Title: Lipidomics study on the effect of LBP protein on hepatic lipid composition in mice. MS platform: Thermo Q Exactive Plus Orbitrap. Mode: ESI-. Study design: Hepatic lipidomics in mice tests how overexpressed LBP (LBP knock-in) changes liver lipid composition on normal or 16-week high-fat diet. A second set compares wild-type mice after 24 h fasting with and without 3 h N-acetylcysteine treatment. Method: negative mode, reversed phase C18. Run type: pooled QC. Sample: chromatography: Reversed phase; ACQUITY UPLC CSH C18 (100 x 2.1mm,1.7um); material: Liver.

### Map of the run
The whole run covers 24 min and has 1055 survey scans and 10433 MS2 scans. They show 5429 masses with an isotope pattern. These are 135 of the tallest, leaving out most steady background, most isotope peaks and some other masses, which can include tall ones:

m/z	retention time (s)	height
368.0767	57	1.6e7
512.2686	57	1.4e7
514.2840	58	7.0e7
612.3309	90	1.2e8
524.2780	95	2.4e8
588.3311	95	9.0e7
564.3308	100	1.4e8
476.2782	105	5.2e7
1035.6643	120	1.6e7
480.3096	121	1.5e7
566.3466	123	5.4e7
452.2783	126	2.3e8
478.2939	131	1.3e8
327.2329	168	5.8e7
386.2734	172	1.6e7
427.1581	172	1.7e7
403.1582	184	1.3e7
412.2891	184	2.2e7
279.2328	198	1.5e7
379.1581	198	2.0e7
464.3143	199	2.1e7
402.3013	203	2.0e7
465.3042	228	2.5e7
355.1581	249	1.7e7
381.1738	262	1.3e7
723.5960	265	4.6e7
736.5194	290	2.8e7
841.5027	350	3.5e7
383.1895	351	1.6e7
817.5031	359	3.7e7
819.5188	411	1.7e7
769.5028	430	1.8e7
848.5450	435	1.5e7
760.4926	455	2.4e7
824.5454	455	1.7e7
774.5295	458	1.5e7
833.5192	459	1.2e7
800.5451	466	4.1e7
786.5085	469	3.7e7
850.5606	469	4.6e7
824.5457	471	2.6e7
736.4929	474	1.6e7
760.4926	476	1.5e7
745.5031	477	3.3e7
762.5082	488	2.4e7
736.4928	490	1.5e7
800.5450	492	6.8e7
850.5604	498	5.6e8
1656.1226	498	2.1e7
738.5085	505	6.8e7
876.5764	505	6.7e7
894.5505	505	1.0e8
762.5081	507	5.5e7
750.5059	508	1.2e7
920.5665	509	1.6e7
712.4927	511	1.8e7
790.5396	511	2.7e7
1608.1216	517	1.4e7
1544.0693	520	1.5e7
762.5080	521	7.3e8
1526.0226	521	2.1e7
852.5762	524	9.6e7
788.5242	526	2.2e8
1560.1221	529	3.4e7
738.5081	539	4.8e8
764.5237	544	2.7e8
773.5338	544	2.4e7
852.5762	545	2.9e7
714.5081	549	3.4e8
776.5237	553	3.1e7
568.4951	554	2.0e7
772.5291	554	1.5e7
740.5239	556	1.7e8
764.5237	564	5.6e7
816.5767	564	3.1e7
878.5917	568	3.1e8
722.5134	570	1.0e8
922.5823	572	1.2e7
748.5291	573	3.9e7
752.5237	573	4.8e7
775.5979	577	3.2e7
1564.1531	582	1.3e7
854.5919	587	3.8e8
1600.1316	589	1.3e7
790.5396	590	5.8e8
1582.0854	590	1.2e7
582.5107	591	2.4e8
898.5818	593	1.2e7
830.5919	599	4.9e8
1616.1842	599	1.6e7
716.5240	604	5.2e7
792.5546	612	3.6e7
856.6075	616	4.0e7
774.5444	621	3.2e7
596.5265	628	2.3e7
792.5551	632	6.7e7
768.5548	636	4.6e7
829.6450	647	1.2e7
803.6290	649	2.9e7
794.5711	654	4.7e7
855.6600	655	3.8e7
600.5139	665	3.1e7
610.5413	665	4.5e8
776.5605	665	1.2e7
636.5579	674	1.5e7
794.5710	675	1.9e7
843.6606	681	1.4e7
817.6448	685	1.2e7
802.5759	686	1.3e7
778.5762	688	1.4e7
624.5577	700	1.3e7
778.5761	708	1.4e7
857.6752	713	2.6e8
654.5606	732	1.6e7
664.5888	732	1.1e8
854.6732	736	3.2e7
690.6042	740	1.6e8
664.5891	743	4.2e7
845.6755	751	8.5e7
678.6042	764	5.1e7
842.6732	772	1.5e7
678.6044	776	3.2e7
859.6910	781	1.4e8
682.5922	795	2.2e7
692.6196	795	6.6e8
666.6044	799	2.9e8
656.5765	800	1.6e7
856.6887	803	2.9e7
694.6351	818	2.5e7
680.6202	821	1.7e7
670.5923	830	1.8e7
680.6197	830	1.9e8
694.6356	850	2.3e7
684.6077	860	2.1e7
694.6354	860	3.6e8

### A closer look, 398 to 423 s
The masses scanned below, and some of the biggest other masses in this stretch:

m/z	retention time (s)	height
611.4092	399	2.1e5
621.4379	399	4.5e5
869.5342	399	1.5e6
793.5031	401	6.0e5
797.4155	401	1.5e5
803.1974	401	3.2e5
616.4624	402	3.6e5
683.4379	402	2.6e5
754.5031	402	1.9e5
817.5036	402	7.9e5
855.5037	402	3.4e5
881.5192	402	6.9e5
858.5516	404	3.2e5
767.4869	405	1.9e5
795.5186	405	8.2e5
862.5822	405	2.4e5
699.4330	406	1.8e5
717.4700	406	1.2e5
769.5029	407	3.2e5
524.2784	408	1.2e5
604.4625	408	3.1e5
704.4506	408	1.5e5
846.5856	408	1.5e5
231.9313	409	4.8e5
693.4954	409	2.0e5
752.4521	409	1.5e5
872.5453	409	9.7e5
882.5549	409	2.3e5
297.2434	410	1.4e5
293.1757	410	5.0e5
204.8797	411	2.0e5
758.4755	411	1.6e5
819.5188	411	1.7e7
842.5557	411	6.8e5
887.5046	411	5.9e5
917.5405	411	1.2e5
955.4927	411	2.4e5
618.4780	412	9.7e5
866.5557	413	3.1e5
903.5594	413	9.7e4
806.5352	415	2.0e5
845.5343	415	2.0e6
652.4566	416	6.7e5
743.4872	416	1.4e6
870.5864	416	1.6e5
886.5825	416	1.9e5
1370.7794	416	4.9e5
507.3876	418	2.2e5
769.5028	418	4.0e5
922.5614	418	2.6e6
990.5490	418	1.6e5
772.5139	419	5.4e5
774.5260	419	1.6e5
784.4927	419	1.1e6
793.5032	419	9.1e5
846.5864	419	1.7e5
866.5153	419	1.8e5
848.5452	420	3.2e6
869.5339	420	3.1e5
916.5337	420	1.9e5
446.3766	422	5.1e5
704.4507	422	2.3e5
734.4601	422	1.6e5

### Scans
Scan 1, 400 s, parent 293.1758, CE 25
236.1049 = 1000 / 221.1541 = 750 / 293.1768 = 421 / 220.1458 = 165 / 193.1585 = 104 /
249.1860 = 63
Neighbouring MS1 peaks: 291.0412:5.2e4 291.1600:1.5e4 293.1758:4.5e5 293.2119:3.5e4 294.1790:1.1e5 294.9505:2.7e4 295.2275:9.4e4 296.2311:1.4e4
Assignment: Composition C17H25O4-; not identified further. (p = 1.00).
Peak assignments:
  293.1768: precursor
  249.1860: C16H25O2-
  236.1049: C13H16O4-•
  221.1541: C14H21O2-
  220.1458: C14H20O2-•

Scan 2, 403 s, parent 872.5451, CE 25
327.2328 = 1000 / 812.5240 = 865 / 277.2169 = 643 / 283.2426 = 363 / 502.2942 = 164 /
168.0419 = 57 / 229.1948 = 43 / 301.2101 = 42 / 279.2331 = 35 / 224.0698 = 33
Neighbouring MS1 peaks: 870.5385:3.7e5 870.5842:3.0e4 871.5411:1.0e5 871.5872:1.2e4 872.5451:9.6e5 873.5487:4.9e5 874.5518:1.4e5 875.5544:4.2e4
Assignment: Lipid: PC 18:3_22:6 (C48H78NO8P, [M+HCOO]-).
Peak assignments:
  812.5240: C47H75NO8P-
  502.2942: C25H45NO7P-
  327.2328: C22H31O2-
  283.2426: C21H31-
  277.2169: C18H29O2-

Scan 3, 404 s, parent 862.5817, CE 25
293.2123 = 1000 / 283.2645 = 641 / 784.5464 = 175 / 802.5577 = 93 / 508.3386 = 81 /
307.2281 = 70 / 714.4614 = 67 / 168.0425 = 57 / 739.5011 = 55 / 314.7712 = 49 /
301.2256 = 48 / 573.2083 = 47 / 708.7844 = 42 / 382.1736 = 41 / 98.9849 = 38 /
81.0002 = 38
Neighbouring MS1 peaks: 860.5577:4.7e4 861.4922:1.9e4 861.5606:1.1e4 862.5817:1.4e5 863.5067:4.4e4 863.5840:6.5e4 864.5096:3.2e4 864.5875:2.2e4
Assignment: Tentatively the lipid PC 36:2;O2 (C44H84NO10P, [M+HCOO]-). (p = 0.51).
Peak assignments:
  802.5577: C43H81NO10P-
  307.2281: C19H31O3-
  293.2123: C18H29O3-
  283.2645: C18H35O2-
  168.0425: C4H11NO4P-

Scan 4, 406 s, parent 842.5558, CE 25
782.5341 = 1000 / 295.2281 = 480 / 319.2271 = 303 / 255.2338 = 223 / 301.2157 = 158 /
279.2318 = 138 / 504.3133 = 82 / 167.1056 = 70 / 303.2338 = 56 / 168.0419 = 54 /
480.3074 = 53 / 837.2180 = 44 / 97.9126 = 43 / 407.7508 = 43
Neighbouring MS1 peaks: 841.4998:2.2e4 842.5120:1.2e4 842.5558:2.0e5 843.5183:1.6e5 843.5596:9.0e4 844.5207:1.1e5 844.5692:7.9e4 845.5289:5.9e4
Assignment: Lipid PC 36:4;O (C44H80NO9P, [M+HCOO]-); chains and positions are not fixed. (p = 0.92).
Peak assignments:
  782.5341: C43H77NO9P-
  319.2271: C20H31O3-
  295.2281: C18H31O3-
  279.2318: C18H31O2-

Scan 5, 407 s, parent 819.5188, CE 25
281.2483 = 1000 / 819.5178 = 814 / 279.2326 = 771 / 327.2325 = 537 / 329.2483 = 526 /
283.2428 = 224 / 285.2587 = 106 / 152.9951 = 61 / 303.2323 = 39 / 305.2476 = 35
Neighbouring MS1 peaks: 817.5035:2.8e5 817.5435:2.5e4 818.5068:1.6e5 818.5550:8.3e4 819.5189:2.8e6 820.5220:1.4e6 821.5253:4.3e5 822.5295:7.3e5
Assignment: Level 3: PG 40:7 | C46H77O10P | [M-H]-. Sum composition; the individual chains are not resolved.
Peak assignments:
  819.5178: precursor
  329.2483: C22H33O2-
  327.2325: C22H31O2-
  285.2587: C21H33-
  283.2428: C21H31-
  281.2483: C18H33O2-
  279.2326: C18H31O2-
  152.9951: C3H6O5P-

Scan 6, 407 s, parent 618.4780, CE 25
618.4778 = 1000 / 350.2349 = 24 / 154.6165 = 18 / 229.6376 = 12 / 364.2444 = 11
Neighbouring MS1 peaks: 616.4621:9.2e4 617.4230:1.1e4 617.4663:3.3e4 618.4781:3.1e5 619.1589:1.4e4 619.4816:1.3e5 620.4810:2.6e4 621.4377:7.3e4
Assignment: Tentative composition C34H68NO6S-. This scan alone may not settle the call.

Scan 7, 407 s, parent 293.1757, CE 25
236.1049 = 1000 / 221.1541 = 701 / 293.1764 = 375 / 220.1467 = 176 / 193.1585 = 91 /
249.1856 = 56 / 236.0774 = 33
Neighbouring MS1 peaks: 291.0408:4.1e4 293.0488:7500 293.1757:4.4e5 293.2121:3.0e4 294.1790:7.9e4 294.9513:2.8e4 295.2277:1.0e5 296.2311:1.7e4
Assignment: Composition C17H25O4-; not identified further. (p = 1.00).
Peak assignments:
  293.1764: precursor
  249.1856: C16H25O2-
  236.1049: C13H16O4-•
  221.1541: C14H21O2-
  220.1467: C14H20O2-•

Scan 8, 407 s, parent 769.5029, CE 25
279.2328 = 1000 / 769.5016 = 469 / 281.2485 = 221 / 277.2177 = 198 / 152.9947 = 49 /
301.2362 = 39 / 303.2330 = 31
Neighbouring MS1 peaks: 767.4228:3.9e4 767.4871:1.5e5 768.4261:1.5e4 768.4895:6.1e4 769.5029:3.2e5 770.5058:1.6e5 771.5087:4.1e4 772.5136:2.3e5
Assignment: The fragments point to phosphatidylglycerol (or its isomer BMP): PG 18:2_18:2, C42H75O10P, [M-H]-.
Peak assignments:
  769.5016: precursor
  281.2485: C18H33O2-
  279.2328: C18H31O2-
  277.2177: C18H29O2-

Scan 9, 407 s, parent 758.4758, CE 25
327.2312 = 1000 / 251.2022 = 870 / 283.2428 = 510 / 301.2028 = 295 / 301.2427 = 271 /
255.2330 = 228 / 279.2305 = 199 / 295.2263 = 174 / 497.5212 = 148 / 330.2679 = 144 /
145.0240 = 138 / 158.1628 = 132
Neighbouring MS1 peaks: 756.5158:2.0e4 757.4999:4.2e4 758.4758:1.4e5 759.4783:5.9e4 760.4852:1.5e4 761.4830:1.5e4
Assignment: Tentatively the lipid PE 38:8 (C43H70NO8P, [M-H]-). (p = 0.59).
Peak assignments:
  327.2312: C15H36O5P-
  283.2428: C21H31-
  255.2330: C16H31O2-
  251.2022: C16H27O2-

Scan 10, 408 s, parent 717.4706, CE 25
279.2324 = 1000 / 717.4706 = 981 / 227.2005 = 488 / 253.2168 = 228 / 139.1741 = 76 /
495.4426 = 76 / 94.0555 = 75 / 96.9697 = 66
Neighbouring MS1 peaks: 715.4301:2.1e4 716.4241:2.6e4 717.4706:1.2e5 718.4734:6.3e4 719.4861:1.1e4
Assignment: Ion C38H70O10P-, likely [M-H]- of C38H71O10P; structure open. (p = 0.98). Class: Glycerophospholipids.
Peak assignments:
  717.4706: precursor
  495.4426: C31H59O4-
  279.2324: C18H31O2-
  253.2168: C16H29O2-
  227.2005: C14H27O2-
  96.9697: H2O4P-

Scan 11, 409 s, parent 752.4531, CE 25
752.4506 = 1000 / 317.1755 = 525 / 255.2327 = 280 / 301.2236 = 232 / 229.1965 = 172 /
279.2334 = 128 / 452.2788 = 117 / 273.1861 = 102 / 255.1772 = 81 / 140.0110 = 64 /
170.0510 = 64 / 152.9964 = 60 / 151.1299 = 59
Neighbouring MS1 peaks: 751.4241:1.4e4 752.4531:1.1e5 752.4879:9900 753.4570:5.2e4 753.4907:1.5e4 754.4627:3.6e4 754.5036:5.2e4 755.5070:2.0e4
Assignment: Likely the lipid PS 34:5 (C40H68NO10P, [M-H]-). This scan alone may not settle the call. (p = 0.90).
Peak assignments:
  752.4506: precursor
  452.2788: C21H43NO7P-
  317.1755: C19H25O4-
  279.2334: C18H31O2-
  273.1861: C18H25O2-
  255.2327: C16H31O2-
  229.1965: C17H25-
  152.9964: C3H6O5P-
  140.0110: C2H7NO4P-

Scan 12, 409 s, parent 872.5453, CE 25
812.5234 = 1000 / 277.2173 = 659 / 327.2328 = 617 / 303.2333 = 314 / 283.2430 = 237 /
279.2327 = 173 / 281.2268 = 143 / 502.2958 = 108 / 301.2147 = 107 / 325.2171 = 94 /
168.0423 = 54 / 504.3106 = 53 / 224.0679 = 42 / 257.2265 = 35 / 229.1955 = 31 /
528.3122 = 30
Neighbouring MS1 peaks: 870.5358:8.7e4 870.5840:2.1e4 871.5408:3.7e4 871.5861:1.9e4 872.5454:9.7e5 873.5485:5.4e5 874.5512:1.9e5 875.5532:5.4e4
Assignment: Lipid: PC 18:3_22:6 (C48H78NO8P, [M+HCOO]-). Double-bond positions are not determined.
Peak assignments:
  812.5234: C47H75NO8P-
  502.2958: C32H40NO4-
  327.2328: C22H31O2-
  325.2171: C22H29O2-
  303.2333: C20H31O2-
  283.2430: C21H31-
  281.2268: C21H29-
  279.2327: C18H31O2-
  277.2173: C18H29O2-
  168.0423: C4H11NO4P-

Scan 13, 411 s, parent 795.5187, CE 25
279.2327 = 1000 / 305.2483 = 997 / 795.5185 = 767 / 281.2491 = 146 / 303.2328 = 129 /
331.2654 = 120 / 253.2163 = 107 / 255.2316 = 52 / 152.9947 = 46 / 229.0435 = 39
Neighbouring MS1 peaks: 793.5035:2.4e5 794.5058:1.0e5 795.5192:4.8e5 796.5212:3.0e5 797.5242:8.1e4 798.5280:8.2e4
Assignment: The fragments point to phosphatidylglycerol (or its isomer BMP): PG 18:2_20:3, C44H77O10P, [M-H]-.
Peak assignments:
  795.5185: precursor
  305.2483: C20H33O2-
  303.2328: C20H31O2-
  281.2491: C18H33O2-
  279.2327: C18H31O2-
  253.2163: C16H29O2-
  152.9947: C3H6O5P-

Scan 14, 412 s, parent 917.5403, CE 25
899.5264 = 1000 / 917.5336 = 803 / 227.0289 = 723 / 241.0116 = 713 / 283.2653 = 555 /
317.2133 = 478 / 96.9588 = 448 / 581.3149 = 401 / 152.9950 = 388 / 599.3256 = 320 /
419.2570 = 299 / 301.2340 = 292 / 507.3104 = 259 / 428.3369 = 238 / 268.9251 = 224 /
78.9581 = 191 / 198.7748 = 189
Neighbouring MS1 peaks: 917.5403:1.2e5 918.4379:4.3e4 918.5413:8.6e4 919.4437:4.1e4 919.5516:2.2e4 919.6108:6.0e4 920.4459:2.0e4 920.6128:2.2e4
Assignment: Composition C47H82O15P-; not identified further.

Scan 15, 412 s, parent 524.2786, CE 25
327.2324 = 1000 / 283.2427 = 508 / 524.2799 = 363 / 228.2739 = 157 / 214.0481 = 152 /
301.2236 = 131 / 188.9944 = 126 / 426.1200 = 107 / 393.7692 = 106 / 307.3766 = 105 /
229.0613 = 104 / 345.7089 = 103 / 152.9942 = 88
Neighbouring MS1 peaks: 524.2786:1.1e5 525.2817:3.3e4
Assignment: Lipid: LPE 22:6 (C27H44NO7P, [M-H]-).
Peak assignments:
  524.2799: precursor
  327.2324: C22H31O2-
  283.2427: C21H31-
  214.0481: C5H13NO6P-

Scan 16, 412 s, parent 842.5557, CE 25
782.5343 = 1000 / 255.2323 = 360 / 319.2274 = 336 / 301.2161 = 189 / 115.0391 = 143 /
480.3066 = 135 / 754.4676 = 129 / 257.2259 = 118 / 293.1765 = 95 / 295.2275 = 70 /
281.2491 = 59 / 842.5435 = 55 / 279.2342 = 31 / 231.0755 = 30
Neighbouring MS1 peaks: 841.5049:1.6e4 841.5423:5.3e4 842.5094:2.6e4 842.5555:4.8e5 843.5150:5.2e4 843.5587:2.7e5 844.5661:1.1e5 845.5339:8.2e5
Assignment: Ion C45H81NO11P-, likely [M+HCOO]- of C44H80NO9P; structure open. (p = 0.97). Class: Glycerophospholipids.
Peak assignments:
  782.5343: C43H77NO9P-
  754.4676: C40H69NO10P-
  319.2274: C20H31O3-
  301.2161: C20H29O2-
  295.2275: C18H31O3-
  293.1765: C17H25O4-
  281.2491: C18H33O2-
  255.2323: C16H31O2-
  115.0391: C5H7O3-

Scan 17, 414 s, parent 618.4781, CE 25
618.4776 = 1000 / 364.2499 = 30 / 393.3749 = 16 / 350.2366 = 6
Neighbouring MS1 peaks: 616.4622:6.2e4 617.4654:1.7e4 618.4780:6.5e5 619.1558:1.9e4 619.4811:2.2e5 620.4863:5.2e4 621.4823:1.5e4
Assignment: Tentative composition C34H68NO6S-. This scan alone may not settle the call.

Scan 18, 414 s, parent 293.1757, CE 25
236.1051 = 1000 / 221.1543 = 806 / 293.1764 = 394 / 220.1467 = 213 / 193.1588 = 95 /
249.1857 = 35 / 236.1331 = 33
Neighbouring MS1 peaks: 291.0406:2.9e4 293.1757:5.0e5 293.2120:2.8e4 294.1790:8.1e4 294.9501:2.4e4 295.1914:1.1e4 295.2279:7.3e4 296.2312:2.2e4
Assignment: Composition C17H25O4-; not identified further. (p = 1.00).
Peak assignments:
  293.1764: precursor
  236.1051: C13H16O4-•
  221.1543: C14H21O2-
  220.1467: C14H20O2-•
  193.1588: C13H21O-

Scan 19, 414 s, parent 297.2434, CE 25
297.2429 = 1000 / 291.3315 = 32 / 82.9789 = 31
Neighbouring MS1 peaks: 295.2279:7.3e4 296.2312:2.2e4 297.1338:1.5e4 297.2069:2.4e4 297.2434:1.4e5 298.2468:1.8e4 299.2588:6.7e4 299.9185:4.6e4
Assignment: Tentative composition C18H33O3-. This scan alone may not settle the call.

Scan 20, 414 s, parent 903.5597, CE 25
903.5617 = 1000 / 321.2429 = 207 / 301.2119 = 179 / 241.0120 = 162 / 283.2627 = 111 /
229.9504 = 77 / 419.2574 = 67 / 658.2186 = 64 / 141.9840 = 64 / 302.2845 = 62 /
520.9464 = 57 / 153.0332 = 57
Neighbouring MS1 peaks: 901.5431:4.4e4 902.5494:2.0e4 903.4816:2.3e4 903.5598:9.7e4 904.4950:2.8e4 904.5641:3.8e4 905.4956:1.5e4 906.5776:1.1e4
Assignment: Tentatively the lipid PI 38:3;O (C47H85O14P, [M-H]-).

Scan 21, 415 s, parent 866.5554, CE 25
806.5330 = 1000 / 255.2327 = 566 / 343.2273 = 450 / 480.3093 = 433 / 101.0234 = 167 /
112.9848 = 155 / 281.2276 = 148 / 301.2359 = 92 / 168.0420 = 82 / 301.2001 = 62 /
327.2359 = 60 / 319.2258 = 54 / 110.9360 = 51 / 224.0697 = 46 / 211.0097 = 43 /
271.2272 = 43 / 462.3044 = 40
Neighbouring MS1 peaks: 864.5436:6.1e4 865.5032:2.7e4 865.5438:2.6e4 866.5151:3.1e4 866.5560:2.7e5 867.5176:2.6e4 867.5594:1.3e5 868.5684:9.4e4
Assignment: Lipid PC 38:6;O (C46H80NO9P, [M+HCOO]-); chains and positions are not fixed. (p = 0.93).
Peak assignments:
  806.5330: C45H77NO9P-
  480.3093: C23H47NO7P-
  343.2273: C22H31O3-
  281.2276: C21H29-
  271.2272: C16H31O3-
  255.2327: C16H31O2-
  224.0697: C7H15NO5P-
  168.0420: C4H11NO4P-
  101.0234: C4H5O3-

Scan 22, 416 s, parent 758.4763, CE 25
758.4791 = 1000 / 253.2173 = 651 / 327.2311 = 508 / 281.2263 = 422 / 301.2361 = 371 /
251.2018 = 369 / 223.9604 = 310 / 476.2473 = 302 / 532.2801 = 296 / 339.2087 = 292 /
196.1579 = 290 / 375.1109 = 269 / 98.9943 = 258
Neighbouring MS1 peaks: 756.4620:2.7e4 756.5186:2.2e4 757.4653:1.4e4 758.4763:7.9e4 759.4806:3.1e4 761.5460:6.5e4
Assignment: Lipid PE 38:8 (C43H70NO8P, [M-H]-); chains and positions are not fixed. (p = 0.95).
Peak assignments:
  758.4791: precursor
  375.1109: C22H17NO5-•
  339.2087: C19H32O3P-
  327.2311: C15H36O5P-
  281.2263: C21H29-
  253.2173: C16H29O2-
  251.2018: C16H27O2-
  223.9604: C4H3NO8P-

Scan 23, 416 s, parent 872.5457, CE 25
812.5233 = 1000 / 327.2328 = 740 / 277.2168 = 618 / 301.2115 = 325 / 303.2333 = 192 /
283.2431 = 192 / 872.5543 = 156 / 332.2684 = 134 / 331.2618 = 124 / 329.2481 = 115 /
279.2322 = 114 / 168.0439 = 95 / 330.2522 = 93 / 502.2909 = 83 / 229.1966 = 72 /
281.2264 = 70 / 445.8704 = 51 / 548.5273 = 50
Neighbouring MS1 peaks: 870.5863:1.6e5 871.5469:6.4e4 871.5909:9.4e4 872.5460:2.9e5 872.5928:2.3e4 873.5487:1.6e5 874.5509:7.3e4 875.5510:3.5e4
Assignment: Fragments are those of a phosphatidylcholine. Mass fits PC 18:3_22:6, C48H78NO8P, as [M+HCOO]-. Chain lengths come from the fragments; sn-positions and double-bond positions are open.
Peak assignments:
  872.5543: precursor
  812.5233: C47H75NO8P-
  329.2481: C22H33O2-
  327.2328: C22H31O2-
  303.2333: C20H31O2-
  283.2431: C21H31-
  281.2264: C21H29-
  279.2322: C18H31O2-
  277.2168: C18H29O2-
  229.1966: C17H25-
  168.0439: C4H11NO4P-

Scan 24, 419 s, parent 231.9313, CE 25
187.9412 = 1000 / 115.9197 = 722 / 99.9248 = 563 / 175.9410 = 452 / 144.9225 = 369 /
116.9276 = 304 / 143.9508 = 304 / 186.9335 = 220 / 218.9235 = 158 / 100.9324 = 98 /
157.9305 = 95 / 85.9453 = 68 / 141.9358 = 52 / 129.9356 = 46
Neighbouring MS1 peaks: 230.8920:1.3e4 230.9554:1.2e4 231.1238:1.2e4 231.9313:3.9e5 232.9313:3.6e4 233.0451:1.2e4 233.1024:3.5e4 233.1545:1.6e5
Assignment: Likely inorganic or metal-containing ion. (p = 0.80)

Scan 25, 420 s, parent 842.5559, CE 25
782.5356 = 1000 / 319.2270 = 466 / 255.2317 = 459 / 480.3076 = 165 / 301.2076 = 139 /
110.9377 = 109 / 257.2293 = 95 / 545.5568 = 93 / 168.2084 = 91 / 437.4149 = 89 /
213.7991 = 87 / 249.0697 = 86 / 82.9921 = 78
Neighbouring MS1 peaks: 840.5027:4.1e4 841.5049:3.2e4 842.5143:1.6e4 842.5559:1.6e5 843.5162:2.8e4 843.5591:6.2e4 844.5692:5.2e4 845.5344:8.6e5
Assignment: Likely the lipid PC 36:4;O (C44H80NO9P, [M+HCOO]-). (p = 0.90).
Peak assignments:
  782.5356: C43H77NO9P-
  480.3076: C27H44O7-•
  437.4149: C32H53-
  319.2270: C20H31O3-

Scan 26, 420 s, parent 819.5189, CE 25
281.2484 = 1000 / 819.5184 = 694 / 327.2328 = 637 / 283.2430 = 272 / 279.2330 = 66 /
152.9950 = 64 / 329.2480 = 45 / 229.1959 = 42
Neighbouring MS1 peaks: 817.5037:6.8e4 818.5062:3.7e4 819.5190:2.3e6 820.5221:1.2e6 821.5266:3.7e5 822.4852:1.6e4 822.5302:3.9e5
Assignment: Level 3: PG 18:1_22:6 | C46H77O10P | [M-H]-.
Peak assignments:
  819.5184: precursor
  329.2480: C22H33O2-
  327.2328: C22H31O2-
  283.2430: C21H31-
  281.2484: C18H33O2-
  279.2330: C18H31O2-
  229.1959: C17H25-
  152.9950: C3H6O5P-

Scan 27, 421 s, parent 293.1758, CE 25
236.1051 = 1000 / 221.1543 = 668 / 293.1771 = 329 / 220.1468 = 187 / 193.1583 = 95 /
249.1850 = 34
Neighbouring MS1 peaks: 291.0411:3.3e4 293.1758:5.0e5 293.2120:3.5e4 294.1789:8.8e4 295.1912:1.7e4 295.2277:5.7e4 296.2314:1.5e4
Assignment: Composition C17H25O4-; not identified further. (p = 1.00).
Peak assignments:
  293.1771: precursor
  236.1051: C13H16O4-•
  221.1543: C14H21O2-
  220.1468: C14H20O2-•

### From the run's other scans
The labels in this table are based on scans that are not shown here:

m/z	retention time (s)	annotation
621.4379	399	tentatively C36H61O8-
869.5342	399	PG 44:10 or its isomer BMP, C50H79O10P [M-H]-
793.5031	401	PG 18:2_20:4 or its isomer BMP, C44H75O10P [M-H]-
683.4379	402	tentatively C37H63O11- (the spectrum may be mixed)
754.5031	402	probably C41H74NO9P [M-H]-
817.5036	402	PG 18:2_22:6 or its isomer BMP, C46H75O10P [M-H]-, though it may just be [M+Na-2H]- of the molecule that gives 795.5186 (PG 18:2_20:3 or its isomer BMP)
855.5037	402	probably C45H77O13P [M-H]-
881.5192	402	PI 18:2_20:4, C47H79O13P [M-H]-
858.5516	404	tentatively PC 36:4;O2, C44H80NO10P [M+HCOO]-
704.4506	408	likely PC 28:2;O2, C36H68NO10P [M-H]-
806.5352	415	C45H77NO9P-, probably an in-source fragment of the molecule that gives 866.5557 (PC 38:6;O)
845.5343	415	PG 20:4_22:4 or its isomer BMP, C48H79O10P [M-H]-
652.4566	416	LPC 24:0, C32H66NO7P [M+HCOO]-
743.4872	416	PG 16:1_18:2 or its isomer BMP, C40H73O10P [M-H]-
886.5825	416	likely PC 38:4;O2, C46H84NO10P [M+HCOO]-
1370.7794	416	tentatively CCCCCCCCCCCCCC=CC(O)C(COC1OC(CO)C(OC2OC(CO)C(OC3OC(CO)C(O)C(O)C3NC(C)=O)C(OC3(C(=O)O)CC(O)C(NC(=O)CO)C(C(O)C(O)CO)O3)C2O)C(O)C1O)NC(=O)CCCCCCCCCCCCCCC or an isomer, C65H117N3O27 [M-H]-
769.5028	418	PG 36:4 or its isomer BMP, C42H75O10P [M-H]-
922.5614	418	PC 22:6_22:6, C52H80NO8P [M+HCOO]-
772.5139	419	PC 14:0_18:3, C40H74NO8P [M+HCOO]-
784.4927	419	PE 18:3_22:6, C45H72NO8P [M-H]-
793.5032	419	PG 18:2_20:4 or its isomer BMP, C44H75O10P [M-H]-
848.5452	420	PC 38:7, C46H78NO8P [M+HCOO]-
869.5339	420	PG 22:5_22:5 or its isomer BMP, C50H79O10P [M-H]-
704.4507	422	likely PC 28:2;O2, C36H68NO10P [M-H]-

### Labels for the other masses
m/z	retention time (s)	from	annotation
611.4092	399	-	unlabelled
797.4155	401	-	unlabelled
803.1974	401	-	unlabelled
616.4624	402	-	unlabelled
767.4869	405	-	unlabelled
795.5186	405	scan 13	PG 18:2_20:3 or its isomer BMP, C44H77O10P [M-H]-
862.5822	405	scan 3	tentatively PC 36:2;O2, C44H84NO10P [M+HCOO]-
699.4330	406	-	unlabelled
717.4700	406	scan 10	probably C38H71O10P [M-H]-
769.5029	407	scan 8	PG 18:2_18:2 or its isomer BMP, C42H75O10P [M-H]-
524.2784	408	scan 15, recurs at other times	LPE 22:6, C27H44NO7P [M-H]- (perhaps background, or a peak's tail)
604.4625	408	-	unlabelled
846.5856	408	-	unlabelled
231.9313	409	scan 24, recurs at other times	probably an inorganic or metal-containing ion (perhaps background, or a peak's tail)
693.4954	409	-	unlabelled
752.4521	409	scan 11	likely PS 34:5, C40H68NO10P [M-H]-
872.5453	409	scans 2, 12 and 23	PC 18:3_22:6, C48H78NO8P [M+HCOO]-
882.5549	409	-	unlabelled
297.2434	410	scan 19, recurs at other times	tentatively C18H33O3- (perhaps background, or a peak's tail)
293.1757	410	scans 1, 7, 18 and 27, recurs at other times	C17H25O4- (perhaps background, or a peak's tail)
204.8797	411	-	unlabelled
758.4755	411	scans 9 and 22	PE 38:8, C43H70NO8P [M-H]-
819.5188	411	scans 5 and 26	PG 40:7 or its isomer BMP, C46H77O10P [M-H]-
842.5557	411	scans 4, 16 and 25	PC 36:4;O, C44H80NO9P [M+HCOO]-
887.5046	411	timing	probably [M-H+HCOONa]- of the molecule that gives 819.5188 (PG 40:7 or its isomer BMP)
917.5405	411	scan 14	probably C47H82O15P-
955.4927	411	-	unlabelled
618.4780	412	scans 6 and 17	tentatively C34H68NO6S-
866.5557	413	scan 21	PC 38:6;O, C46H80NO9P [M+HCOO]-
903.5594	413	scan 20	tentatively PI 38:3;O, C47H85O14P [M-H]-
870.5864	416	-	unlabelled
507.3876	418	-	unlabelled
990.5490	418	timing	probably [M+HCOO+HCOONa]- of the molecule that gives 922.5614 (PC 22:6_22:6)
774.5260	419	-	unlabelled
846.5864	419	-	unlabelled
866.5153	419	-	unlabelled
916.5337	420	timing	probably [M+HCOO+HCOONa]- of the molecule that gives 848.5452 (PC 38:7)
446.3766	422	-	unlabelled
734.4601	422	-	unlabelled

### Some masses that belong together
- At 411 s, 2 masses probably come from one molecule, PG 40:7 or its isomer BMP (C46H77O10P): 819.5188 [M-H]- and 887.5046 [M-H+HCOONa]-.
- At 413 s, 2 masses probably come from one molecule, PC 38:6;O (C46H80NO9P): 866.5557 [M+HCOO]- and 806.5352 fragment.
- At 418 s, 2 masses probably come from one molecule, PC 22:6_22:6 (C52H80NO8P): 922.5614 [M+HCOO]- and 990.5490 [M+HCOO+HCOONa]-.
- At 420 s, 2 masses probably come from one molecule, PC 38:7 (C46H78NO8P): 848.5452 [M+HCOO]- and 916.5337 [M+HCOO+HCOONa]-.